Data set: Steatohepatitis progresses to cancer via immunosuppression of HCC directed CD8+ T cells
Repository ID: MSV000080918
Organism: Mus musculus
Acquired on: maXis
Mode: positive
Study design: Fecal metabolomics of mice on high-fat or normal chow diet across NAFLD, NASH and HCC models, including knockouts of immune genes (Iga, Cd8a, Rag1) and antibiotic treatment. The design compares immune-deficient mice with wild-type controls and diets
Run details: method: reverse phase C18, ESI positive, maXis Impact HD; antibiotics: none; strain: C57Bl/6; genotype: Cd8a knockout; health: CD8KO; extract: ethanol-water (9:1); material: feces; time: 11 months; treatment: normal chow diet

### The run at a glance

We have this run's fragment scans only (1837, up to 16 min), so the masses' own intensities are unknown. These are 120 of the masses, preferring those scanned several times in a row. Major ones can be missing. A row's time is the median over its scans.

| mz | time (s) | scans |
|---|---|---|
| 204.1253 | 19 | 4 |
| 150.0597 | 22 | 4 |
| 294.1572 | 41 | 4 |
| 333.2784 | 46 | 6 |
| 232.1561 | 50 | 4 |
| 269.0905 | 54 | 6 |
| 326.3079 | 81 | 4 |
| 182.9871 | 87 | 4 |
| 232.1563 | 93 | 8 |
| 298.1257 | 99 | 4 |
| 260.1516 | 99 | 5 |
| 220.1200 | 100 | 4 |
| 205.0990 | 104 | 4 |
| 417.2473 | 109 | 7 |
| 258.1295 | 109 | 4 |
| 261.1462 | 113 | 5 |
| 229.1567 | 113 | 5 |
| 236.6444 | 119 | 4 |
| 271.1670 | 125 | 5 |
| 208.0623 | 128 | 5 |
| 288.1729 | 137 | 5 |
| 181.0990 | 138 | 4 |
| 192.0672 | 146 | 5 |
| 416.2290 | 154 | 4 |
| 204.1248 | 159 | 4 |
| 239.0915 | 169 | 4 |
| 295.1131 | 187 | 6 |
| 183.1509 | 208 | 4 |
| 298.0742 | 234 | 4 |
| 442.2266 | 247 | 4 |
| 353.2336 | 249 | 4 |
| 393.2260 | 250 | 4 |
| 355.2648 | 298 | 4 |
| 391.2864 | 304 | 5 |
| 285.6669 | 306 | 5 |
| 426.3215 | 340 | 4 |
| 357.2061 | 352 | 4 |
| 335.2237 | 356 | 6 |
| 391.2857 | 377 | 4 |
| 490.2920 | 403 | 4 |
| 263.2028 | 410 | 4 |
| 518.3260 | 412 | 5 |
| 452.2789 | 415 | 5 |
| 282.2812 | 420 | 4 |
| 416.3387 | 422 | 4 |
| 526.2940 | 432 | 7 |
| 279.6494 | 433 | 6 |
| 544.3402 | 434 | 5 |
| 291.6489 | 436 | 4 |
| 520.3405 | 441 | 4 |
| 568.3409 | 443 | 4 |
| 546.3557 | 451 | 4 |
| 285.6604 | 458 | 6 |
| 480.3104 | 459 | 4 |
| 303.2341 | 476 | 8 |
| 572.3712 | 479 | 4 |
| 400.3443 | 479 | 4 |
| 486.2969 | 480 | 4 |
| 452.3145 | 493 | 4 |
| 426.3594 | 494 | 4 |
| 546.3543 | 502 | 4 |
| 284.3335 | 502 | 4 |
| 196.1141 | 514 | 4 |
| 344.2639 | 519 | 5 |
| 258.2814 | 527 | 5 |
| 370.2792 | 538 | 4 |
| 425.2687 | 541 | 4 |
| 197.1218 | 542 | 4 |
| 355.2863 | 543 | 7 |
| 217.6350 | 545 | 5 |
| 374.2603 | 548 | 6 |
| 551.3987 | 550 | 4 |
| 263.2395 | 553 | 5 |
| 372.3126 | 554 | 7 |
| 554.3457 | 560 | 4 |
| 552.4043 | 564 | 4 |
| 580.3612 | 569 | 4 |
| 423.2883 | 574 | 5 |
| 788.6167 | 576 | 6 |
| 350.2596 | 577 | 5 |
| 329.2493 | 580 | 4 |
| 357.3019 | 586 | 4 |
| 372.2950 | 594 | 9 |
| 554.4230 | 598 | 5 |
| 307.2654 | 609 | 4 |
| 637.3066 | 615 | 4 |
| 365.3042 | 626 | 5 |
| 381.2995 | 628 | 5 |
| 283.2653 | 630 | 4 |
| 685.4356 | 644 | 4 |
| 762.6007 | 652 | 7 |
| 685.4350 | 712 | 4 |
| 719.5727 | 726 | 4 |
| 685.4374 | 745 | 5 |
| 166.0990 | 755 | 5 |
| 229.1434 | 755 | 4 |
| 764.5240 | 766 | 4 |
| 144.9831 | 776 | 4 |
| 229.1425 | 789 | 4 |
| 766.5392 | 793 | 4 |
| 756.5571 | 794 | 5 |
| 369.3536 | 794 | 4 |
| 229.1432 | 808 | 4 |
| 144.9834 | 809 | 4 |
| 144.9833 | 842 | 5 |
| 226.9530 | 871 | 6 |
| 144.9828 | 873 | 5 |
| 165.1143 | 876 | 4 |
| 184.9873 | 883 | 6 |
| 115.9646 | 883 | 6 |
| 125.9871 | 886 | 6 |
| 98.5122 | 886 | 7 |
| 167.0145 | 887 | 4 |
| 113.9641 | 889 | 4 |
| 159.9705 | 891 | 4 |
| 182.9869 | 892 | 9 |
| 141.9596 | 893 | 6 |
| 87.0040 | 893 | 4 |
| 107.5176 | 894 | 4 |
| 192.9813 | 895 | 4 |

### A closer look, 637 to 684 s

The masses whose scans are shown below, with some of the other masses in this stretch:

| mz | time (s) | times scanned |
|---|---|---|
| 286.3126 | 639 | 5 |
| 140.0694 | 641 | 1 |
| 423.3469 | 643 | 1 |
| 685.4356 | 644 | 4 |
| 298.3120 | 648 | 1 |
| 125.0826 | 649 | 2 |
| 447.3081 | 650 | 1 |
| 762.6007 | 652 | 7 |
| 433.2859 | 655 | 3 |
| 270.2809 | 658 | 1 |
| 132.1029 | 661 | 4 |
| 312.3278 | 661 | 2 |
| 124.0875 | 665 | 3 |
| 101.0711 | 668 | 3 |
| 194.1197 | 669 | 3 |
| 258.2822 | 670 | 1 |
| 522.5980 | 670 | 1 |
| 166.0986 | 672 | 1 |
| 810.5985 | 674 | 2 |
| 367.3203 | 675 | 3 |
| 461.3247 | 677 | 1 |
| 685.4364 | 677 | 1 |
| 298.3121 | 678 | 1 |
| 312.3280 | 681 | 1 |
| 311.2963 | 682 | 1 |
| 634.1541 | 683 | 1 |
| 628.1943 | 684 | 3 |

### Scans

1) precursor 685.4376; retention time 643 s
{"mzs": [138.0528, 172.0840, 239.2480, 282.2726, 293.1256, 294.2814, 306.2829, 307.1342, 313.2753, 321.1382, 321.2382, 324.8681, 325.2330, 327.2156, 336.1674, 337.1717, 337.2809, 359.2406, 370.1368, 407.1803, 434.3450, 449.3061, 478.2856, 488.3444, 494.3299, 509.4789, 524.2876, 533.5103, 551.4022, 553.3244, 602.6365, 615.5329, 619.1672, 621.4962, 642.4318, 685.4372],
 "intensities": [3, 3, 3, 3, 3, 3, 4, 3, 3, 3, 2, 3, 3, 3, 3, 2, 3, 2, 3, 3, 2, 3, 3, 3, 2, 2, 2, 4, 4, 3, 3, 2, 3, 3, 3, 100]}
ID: The ion is C42H63NaO4P+. Another ion of the same compound would help confirm this.

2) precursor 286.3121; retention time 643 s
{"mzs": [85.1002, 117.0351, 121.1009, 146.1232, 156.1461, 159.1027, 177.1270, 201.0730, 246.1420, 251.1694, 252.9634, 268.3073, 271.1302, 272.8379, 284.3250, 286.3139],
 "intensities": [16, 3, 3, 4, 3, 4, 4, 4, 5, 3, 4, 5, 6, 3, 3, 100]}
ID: Best ion formula, uncertain: C18H40NO+. This scan alone may not settle the call.

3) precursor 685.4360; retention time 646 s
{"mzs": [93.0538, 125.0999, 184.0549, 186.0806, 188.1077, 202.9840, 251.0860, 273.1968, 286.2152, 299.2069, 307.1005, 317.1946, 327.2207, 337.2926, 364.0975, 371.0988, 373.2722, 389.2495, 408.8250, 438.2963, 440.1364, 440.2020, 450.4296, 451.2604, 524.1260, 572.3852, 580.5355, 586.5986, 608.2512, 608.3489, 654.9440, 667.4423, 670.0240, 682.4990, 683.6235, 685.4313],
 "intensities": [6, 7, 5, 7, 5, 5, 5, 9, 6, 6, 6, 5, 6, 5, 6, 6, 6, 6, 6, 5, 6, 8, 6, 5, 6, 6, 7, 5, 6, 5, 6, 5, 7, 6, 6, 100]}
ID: The ion is C42H63NaO4P+. Another ion of the same compound would help confirm this.

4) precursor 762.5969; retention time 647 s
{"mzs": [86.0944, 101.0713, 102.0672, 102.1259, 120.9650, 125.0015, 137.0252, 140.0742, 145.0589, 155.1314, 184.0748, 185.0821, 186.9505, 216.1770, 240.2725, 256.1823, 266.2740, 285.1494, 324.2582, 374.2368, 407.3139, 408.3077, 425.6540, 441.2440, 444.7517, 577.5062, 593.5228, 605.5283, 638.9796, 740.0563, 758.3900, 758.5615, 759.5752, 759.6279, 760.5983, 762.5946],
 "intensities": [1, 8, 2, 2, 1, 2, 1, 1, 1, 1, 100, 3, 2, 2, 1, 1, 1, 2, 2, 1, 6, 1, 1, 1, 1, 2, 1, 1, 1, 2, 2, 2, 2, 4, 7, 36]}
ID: Tentatively the lipid PC 34:0 (C42H84NO8P, [M+H]+).

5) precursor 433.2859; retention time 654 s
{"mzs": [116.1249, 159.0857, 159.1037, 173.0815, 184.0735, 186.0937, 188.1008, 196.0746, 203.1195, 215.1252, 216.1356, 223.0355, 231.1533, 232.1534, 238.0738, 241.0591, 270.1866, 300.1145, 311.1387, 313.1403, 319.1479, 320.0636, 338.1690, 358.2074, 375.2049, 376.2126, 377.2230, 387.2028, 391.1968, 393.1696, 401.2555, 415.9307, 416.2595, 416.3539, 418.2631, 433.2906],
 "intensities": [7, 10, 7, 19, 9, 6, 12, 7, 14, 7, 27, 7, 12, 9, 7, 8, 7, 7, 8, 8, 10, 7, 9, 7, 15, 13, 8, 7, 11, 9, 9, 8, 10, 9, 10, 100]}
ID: Precursor loses NH3 to 416.2595, C4H8 to 377.2230. Tentative formulas, best first: C20H41N4O4S+, score 0.24.

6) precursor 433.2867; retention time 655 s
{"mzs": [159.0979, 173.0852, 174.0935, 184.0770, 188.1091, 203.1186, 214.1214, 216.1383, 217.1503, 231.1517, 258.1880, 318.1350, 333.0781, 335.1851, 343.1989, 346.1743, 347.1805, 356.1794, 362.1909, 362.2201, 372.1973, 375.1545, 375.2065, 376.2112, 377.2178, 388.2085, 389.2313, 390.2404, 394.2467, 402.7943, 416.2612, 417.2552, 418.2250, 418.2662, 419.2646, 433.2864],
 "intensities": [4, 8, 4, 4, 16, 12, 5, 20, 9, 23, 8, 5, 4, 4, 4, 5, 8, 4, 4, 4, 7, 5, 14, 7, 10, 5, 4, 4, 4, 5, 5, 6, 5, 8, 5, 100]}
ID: Likely formula C28H36N2O2 ([M+H]+, ion C28H37N2O2+).
Annotated peaks: 174.0935 C11H12NO+; 184.0770 C12H10NO+; 188.1091 C12H14NO+; 203.1186 C12H15N2O+; 214.1214 C14H16NO+; 216.1383 C14H18NO+; 231.1517 C14H19N2O+; 258.1880 C17H24NO+; 347.1805 C22H23N2O2+ (C6H14 lost); 375.2065 C24H27N2O2+ (C4H10 lost); 390.2404 C26H32NO2+ (C2H5N lost); 416.2612 C28H34NO2+ (NH3 lost); 417.2552 C27H33N2O2+ (CH4 lost); 433.2864 precursor
Ranked candidates for C28H36N2O2 [M+H]+: CCOc1ccc2c(c1)C(C)=CC(C)(C)N2c1cc(OCC)cc2c1NC(C)(C)C=C2C: 44%; not listed: 56%

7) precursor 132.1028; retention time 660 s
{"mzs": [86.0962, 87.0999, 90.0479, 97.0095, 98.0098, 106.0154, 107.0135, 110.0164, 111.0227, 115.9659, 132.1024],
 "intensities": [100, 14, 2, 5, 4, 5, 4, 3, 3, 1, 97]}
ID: Likely formula C6H13NO2 ([M+H]+, ion C6H14NO2+). Likely class: Carboxylic acids and derivatives. This scan alone may not settle the call.
Annotated peaks: 86.0962 C5H12N+ (CH2O2 lost); 132.1024 precursor
Ranked candidates for C6H13NO2 [M+H]+: Leucine, CC(C)CC(N)C(=O)O: 47%; Isoleucine, CCC(C)C(N)C(=O)O: 6%; not listed: 47%

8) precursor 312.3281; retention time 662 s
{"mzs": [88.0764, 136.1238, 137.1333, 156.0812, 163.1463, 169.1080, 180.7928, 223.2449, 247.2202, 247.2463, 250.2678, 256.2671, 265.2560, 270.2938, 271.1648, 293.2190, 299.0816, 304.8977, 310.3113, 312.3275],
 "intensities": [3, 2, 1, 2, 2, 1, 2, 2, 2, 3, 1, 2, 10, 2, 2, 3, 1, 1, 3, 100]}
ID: Best ion formula, uncertain: C20H42NO+. This scan alone may not settle the call.

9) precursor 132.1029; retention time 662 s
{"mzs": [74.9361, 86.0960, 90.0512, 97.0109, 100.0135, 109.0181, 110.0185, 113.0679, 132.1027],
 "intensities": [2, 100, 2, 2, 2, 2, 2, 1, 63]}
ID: Tentatively Leucine, CC(C)CC(N)C(=O)O or a related isomer (C6H13NO2, [M+H]+). Likely class: Carboxylic acids and derivatives.
Annotated peaks: 86.0960 C5H12N+ (CH2O2 lost); 132.1027 precursor

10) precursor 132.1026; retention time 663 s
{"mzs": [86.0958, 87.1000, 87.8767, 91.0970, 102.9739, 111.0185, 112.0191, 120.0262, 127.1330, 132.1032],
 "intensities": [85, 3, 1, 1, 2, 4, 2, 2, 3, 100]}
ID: Tentatively Leucine, CC(C)CC(N)C(=O)O or a related isomer (C6H13NO2, [M+H]+). Likely class: Carboxylic acids and derivatives. This scan alone may not settle the call.
Annotated peaks: 86.0958 C5H12N+ (CH2O2 lost); 132.1032 precursor

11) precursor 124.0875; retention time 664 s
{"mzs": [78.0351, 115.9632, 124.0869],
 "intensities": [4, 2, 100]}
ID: Likely formula C6H9N3 ([M+H]+, ion C6H10N3+). This scan alone may not settle the call.
Annotated peaks: 78.0351 C5H4N+ (CH6N2 lost); 124.0869 precursor
Ranked candidates for C6H9N3 [M+H]+: benzene-1,2,3-triamine, Nc1cccc(N)c1N: 21%; 5,6-diaminohexa-3,5-dienenitrile, N#CCC=CC(N)=CN: 8%; 3-methanimidoyl-2,5-dihydropyridin-2-amine, N=CC1=CCC=NC1N: 7%; not listed: 64%

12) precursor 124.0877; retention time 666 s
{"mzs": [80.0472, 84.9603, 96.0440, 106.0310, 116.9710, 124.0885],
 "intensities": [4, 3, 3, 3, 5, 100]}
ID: Best ion formula, uncertain: C6H10N3+. This scan alone may not settle the call.

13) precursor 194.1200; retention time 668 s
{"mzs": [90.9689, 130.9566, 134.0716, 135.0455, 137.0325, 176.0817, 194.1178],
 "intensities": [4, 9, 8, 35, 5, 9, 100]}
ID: The ion is C11H16NO2+. This scan alone may not settle the call.
Annotated peaks: 135.0455 C8H7O2+ (C3H9N lost); 194.1178 precursor

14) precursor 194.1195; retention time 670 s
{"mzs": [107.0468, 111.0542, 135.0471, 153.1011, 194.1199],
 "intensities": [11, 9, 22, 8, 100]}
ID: Best ion formula, uncertain: C11H16NO2+. This scan alone may not settle the call.

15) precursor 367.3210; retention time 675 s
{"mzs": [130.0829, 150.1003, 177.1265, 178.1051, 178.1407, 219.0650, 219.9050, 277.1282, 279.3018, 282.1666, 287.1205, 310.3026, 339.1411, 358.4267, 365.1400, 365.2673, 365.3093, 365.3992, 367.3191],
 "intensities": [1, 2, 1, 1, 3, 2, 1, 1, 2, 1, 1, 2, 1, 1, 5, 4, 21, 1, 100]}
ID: Best ion formula, uncertain: C21H44NaO3+. This scan alone may not settle the call.

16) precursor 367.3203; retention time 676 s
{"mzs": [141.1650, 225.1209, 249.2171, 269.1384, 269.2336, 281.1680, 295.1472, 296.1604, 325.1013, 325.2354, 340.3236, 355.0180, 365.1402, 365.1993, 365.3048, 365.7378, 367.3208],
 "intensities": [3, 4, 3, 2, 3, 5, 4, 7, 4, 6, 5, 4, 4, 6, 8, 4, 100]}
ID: Best ion formula, uncertain: C21H44NaO3+. This scan alone may not settle the call.

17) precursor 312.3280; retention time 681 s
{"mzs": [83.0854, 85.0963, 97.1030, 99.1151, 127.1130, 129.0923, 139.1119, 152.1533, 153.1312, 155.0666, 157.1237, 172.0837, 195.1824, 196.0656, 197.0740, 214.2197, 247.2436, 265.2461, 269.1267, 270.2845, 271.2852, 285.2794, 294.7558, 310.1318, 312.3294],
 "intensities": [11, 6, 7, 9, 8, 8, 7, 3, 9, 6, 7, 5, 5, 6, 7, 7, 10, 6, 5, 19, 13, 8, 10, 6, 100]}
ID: Best ion formula, uncertain: C20H42NO+. This scan alone may not settle the call.

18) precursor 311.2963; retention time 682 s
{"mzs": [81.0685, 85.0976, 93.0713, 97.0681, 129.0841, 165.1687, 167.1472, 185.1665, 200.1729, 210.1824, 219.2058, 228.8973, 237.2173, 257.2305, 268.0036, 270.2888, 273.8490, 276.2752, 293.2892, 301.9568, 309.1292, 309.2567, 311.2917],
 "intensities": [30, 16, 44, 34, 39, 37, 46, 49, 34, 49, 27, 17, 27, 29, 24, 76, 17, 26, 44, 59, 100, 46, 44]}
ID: The ion is C20H39O2+. This scan alone may not settle the call. Much of the strong signal is not assigned to this ion.

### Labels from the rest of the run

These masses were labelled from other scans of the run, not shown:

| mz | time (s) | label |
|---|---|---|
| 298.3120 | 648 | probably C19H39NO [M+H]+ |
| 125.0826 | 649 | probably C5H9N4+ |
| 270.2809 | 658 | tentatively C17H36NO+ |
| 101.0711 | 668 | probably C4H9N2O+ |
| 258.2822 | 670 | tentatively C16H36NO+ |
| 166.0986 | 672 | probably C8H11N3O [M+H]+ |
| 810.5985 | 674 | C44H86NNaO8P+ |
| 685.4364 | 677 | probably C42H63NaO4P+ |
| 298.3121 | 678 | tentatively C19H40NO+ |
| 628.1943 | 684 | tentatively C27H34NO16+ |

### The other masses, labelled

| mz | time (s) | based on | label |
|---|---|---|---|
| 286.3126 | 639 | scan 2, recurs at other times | tentatively C18H40NO+ (perhaps background, or a peak's tail) |
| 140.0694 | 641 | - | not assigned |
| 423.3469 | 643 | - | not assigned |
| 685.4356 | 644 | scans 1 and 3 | probably C42H63NaO4P+ |
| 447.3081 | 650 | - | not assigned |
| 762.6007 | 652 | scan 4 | tentatively PC 34:0, C42H84NO8P [M+H]+ |
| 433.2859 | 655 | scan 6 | probably C28H36N2O2 [M+H]+ |
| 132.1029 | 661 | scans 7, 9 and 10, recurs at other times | tentatively Leucine or an isomer, C6H13NO2 [M+H]+ (perhaps background, or a peak's tail) |
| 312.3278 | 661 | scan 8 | tentatively C20H42NO+ |
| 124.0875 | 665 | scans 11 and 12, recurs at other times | probably C6H9N3 [M+H]+ (perhaps background, or a peak's tail) |
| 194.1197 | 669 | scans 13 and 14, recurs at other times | probably C11H16NO2+ (perhaps background, or a peak's tail) |
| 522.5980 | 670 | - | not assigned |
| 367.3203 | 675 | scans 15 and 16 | tentatively C21H44NaO3+ |
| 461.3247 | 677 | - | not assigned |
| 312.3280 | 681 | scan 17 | tentatively C20H42NO+ |
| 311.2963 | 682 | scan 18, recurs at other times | probably C20H39O2+ (the spectrum may be mixed) (perhaps background, or a peak's tail) |
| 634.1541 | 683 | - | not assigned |